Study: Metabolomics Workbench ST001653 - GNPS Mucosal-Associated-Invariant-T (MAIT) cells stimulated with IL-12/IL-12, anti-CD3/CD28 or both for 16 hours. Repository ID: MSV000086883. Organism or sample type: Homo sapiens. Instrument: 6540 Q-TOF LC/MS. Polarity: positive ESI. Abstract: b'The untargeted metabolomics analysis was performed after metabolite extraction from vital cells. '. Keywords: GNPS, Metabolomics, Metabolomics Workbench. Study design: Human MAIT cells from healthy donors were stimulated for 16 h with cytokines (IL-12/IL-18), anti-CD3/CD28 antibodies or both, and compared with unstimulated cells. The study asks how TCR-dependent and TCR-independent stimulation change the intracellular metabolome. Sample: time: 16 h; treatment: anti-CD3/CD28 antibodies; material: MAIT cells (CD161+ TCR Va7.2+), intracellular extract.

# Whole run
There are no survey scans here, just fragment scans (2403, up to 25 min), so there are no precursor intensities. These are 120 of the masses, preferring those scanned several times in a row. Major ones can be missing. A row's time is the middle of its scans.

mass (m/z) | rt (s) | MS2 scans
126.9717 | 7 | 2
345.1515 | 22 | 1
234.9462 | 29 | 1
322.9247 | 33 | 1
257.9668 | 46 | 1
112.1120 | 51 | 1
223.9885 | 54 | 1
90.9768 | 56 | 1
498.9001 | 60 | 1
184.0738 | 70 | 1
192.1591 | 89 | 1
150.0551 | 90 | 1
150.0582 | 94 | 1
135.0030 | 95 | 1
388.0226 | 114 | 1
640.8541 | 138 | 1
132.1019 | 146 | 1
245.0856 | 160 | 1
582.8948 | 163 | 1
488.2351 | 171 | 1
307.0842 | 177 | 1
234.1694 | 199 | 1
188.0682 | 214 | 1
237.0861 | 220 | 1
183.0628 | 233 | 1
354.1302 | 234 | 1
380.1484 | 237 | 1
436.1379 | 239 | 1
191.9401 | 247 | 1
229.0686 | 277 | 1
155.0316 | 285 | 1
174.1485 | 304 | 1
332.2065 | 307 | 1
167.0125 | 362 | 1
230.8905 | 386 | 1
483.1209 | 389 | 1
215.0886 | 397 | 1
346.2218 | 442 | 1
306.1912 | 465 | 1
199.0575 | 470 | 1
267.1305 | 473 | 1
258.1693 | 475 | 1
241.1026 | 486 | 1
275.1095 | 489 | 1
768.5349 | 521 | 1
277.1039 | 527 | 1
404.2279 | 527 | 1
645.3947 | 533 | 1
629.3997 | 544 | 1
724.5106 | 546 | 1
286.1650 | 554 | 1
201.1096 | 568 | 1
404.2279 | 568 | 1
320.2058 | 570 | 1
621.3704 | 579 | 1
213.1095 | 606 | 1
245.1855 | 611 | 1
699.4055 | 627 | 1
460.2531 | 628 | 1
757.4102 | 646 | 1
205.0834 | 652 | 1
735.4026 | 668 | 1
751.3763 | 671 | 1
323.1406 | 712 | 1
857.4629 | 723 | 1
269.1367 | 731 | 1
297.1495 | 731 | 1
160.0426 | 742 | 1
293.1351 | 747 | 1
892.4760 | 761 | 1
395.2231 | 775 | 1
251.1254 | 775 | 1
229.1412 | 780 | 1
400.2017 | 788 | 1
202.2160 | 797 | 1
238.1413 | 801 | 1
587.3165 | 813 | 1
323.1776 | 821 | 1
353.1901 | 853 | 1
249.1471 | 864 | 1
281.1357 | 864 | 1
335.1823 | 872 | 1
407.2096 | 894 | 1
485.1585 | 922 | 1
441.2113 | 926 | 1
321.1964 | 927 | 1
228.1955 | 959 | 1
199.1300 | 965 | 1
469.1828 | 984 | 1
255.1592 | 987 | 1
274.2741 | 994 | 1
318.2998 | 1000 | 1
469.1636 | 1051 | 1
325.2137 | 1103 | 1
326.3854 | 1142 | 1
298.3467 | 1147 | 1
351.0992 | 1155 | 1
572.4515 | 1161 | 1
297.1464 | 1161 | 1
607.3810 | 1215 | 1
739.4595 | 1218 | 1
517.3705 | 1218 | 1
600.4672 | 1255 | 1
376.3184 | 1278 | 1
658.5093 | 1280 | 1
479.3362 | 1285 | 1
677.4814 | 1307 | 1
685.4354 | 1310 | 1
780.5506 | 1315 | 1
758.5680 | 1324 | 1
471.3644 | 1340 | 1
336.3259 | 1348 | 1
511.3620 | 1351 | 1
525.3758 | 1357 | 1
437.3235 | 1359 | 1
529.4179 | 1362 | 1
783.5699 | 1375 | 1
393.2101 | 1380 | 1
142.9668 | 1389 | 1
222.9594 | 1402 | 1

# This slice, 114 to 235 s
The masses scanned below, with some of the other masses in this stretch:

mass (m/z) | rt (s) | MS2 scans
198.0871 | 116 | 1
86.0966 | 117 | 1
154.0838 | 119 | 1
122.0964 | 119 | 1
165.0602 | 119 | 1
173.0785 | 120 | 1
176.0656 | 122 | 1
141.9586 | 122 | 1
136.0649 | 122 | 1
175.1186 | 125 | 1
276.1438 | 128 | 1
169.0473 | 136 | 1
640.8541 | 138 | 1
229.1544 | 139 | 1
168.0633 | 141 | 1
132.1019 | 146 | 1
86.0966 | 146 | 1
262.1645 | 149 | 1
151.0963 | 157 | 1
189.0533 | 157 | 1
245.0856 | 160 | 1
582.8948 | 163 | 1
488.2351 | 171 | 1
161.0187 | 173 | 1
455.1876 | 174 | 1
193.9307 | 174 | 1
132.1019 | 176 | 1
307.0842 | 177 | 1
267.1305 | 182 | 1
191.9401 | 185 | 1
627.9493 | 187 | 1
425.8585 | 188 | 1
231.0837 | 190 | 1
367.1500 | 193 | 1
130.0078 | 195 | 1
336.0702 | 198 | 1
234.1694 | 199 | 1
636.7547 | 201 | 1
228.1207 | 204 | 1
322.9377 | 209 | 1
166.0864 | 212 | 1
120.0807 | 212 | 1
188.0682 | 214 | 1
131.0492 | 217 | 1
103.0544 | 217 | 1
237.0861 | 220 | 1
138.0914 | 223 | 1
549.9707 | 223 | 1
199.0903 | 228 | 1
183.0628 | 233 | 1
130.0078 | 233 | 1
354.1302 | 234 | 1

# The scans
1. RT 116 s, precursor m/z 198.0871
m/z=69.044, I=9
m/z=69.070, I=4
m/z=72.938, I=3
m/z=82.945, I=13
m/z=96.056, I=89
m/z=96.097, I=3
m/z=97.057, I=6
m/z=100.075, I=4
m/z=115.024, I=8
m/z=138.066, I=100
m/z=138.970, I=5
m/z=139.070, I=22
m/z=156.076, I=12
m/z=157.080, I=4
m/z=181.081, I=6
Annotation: Ion C8H12N3O3+, likely [M+H]+ of C8H11N3O3; structure open. This scan alone may not settle the call. (p = 0.84).
Peaks:
  96.056: C4H6N3+
  100.075: C5H10NO+ (loss of C3H2N2O2)
  138.066: C6H8N3O+ (loss of C2H4O2)
  156.076: C6H10N3O2+ (loss of C2H2O)

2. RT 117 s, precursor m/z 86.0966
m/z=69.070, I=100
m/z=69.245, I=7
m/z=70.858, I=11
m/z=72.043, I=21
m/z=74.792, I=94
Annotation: Ion formula C5H12N+; adduct and structure open. This scan alone may not settle the call. Some main peaks are unassigned, so the spectrum may be mixed.

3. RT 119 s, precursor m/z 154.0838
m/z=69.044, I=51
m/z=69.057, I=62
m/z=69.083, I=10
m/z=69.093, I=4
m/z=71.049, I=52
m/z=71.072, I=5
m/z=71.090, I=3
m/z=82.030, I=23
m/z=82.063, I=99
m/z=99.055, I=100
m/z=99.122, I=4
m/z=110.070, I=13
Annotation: Ion formula probably C6H13NNaO2+. This scan alone may not settle the call. (p = 0.66).
Peaks:
  71.049: C4H7O+ (loss of C2H6NNaO)
  82.063: C3H9NNa+ (loss of C3H4O2)
Ranked candidates for C6H13NO2 [M+Na]+:
  4-(2-Hydroxyethyl)morpholine, OCCN1CCOCC1: 28%
  N-Methylvaline, CNC(C(=O)O)C(C)C: 3%
  something else: 69%

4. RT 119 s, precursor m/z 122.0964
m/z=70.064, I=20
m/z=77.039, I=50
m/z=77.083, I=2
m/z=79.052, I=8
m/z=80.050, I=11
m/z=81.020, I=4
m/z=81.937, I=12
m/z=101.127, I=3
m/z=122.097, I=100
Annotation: Ion C8H12N+, likely [M+H]+ of C8H11N; structure open. (p = 0.99).
Peaks:
  77.039: C6H5+ (loss of C2H7N)
  80.050: C5H6N+ (loss of C3H6)
  122.097: C8H12N+ precursor
Ranked candidates for C8H11N [M+H]+:
  3,5-Xylidine, Cc1cc(C)cc(N)c1: 25%
  2,5-Xylidine, Cc1ccc(C)c(N)c1: 9%
  2,4-Dimethylaniline, Cc1ccc(N)c(C)c1: 8%
  something else: 58%

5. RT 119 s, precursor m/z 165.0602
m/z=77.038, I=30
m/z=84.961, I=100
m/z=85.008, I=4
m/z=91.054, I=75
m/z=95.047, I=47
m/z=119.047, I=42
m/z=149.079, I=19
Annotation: By mass alone: 91.054 C7H7+.

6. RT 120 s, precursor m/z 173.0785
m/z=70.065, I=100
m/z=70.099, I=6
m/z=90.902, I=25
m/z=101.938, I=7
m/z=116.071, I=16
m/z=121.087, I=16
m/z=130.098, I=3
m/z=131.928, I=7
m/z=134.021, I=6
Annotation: By mass alone: 116.071 C5H10NO2+, 70.065 C4H8N+.

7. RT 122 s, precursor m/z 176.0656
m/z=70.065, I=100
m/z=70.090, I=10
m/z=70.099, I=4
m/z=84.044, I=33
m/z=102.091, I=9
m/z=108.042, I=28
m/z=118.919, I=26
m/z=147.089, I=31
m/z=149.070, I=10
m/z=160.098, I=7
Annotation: Unknown.

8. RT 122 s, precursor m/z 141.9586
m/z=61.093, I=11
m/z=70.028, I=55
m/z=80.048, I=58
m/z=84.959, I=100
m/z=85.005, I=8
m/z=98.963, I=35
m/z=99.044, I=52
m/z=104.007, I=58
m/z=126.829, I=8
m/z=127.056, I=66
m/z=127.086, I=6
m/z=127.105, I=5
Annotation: Likely inorganic or metal-containing ion. This scan alone may not settle the call. (p = 0.63)

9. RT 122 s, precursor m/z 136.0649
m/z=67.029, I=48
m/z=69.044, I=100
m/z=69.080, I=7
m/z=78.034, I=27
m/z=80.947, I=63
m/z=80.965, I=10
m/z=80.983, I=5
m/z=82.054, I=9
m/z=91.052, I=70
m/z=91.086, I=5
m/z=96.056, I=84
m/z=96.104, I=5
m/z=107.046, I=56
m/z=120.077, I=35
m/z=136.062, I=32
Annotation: By mass alone: 91.086 C3H11N2O+.

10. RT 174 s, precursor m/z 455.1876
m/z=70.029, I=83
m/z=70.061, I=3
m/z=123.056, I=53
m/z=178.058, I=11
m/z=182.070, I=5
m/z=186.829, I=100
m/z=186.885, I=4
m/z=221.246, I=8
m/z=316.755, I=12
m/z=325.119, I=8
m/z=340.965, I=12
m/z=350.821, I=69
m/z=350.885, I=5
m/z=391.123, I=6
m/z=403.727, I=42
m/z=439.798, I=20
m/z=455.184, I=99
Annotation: By mass alone: 123.056 C6H7N2O+, 70.029 C3H4NO+.

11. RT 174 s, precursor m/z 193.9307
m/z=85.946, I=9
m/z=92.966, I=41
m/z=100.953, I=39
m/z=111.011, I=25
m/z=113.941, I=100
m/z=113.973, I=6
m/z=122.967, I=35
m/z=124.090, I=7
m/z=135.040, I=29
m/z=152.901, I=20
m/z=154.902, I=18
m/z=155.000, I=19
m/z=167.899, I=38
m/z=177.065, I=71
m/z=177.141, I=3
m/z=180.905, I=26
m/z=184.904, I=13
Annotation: Likely inorganic or metal-containing ion. (p = 0.65)

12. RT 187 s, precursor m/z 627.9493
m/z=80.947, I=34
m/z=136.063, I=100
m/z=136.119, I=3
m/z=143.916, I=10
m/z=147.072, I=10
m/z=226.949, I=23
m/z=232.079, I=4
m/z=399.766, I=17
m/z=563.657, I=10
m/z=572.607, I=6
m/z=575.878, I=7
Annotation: Likely inorganic or metal-containing ion. (p = 0.65)

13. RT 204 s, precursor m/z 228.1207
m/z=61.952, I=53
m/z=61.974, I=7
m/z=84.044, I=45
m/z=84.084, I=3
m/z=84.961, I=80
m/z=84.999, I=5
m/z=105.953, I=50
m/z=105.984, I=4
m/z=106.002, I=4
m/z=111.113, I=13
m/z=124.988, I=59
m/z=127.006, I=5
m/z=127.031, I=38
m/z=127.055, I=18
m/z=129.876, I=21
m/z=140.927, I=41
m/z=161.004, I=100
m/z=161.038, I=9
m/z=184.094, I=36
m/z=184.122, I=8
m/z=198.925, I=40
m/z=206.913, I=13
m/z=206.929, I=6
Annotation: By mass alone: 84.044 C4H6NO+.

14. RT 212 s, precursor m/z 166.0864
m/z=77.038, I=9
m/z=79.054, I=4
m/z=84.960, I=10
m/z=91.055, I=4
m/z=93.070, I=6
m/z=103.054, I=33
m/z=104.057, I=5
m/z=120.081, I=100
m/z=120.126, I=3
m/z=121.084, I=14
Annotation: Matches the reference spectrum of Phenylalanine. Formula C9H11NO2, ion [M+H]+, structure C(c1ccccc1)C(N)C(=O)O. (Organic acids and derivatives / Carboxylic acids and derivatives).
Peaks:
  77.038: C6H5+ phenyl
  79.054: C6H7+ from *c1ccccc1
  91.055: C7H7+ benzyl/tropylium
  93.070: C7H9+ from *Cc1ccccc1
  103.054: C8H7+ (loss of CH5NO2)
  120.081: C8H10N+ phenylalanine immonium

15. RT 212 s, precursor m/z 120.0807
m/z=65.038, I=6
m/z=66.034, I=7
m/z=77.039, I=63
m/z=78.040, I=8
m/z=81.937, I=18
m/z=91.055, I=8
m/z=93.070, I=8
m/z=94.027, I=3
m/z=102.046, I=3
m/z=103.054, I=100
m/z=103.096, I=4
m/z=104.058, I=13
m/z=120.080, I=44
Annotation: Ion formula C8H10N+; adduct and structure open. Possibly formed in the source. (p = 1.00).
Peaks:
  65.038: C5H5+ (loss of C3H5N)
  66.034: C4H4N+ (loss of C4H6)
  77.039: C6H5+ (loss of C2H5N)
  91.055: C7H7+ (loss of CH3N)
  93.070: C7H9+ (loss of HCN)
  103.054: C8H7+ (loss of NH3)
  120.080: C8H10N+ precursor

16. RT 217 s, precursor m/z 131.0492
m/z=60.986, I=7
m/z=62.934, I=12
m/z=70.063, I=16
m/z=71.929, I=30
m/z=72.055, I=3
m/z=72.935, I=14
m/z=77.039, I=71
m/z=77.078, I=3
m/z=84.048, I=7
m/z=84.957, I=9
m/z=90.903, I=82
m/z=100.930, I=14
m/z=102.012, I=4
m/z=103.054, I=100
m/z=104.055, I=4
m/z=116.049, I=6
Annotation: Ion formula C9H7O+; adduct and structure open. (p = 1.00).
Peaks:
  77.039: C6H5+ (loss of C3H2O)
  103.054: C8H7+ (loss of CO)
Ranked candidates:
  Indenone, O=C1C=Cc2ccccc21 as [M+H]+: 5%
  Cinnamic acid, O=C(O)C=Cc1ccccc1 as [M+H-H2O]+: 5%
  something else: 90%

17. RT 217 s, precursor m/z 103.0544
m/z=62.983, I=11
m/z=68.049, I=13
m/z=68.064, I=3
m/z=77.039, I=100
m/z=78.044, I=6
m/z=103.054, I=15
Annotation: Ion formula C8H7+; adduct and structure open. (p = 0.98).
Peaks:
  77.039: C6H5+ (loss of C2H2)
  103.054: C8H7+ precursor

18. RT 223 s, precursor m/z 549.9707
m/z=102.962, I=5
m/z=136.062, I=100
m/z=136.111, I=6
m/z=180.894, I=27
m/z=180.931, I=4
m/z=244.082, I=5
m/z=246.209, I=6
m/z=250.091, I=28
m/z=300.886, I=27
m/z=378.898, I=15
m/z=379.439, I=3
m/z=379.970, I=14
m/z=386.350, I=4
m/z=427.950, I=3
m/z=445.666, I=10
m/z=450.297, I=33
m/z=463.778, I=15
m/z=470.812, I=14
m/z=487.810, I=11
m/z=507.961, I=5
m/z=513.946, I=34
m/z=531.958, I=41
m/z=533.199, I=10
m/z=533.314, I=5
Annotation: Formula only (level 4): C17H12BrF2N7O5, [M+K]+.
Peaks:
  136.062: C5H6N5+
  244.082: C11H10N5O2+
  507.961: C15H10BrF2KN7O4+ (loss of C2H2O)
  513.946: C17H8BrF2KN7O3+ (loss of 2 H2O)
  531.958: C17H10BrF2KN7O4+ (loss of H2O)

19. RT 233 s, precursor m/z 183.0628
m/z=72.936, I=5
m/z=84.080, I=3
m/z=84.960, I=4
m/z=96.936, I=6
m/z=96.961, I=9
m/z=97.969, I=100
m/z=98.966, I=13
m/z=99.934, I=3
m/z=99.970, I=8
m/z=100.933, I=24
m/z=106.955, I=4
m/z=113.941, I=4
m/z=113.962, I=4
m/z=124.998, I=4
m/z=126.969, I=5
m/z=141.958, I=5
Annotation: Likely inorganic or metal-containing ion. (p = 0.80)

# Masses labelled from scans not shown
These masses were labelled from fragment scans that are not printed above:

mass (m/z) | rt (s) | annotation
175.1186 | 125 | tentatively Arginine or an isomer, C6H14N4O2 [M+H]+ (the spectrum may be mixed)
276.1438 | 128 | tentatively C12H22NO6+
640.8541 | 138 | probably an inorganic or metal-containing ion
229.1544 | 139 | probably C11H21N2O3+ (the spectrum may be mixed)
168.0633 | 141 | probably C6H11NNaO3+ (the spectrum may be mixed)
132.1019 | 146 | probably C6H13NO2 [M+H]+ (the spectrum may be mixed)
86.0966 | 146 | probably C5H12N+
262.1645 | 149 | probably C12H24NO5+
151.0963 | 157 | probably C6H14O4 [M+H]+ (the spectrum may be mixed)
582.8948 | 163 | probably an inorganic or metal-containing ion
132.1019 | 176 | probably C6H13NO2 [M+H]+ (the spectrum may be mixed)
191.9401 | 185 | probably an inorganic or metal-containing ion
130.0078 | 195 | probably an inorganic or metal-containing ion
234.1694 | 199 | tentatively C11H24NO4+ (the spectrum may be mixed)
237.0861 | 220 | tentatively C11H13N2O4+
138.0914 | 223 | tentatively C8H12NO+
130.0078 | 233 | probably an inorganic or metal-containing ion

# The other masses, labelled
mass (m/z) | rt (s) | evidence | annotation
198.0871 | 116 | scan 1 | probably C8H11N3O3 [M+H]+
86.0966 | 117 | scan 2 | probably C5H12N+ (the spectrum may be mixed)
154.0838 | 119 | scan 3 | tentatively C6H13NNaO2+
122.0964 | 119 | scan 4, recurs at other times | probably C8H11N [M+H]+ (perhaps background, or a peak's tail)
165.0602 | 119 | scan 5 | unlabelled
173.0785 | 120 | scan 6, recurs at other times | unlabelled (perhaps background, or a peak's tail)
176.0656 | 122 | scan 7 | unlabelled
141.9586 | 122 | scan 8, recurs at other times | probably an inorganic or metal-containing ion (perhaps background, or a peak's tail)
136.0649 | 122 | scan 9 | unlabelled
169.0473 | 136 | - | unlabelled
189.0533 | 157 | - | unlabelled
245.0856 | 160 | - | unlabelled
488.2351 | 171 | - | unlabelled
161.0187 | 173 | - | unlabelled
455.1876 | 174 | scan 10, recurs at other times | unlabelled (perhaps background, or a peak's tail)
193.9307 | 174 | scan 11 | probably an inorganic or metal-containing ion
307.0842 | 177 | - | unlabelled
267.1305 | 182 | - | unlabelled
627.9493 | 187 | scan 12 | probably an inorganic or metal-containing ion
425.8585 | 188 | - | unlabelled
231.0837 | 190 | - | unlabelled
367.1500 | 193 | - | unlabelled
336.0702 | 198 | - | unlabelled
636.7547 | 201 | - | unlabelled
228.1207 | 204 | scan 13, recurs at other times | unlabelled (perhaps background, or a peak's tail)
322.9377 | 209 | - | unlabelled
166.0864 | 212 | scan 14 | putatively Phenylalanine, C9H11NO2 [M+H]+
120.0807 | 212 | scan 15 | C8H10N+
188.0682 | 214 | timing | probably [M+Na]+ of the molecule that gives 166.0864 (putatively Phenylalanine)
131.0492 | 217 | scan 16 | C9H7O+
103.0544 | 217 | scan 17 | C8H7+
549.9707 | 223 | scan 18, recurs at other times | probably C17H12BrF2N7O5 [M+K]+ (perhaps background, or a peak's tail)
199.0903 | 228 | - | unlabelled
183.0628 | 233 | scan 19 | probably an inorganic or metal-containing ion
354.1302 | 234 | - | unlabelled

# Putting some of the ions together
- At 212 s, 2 masses probably come from one molecule, putatively Phenylalanine (C9H11NO2): 166.0864 [M+H]+ and 188.0682 [M+Na]+.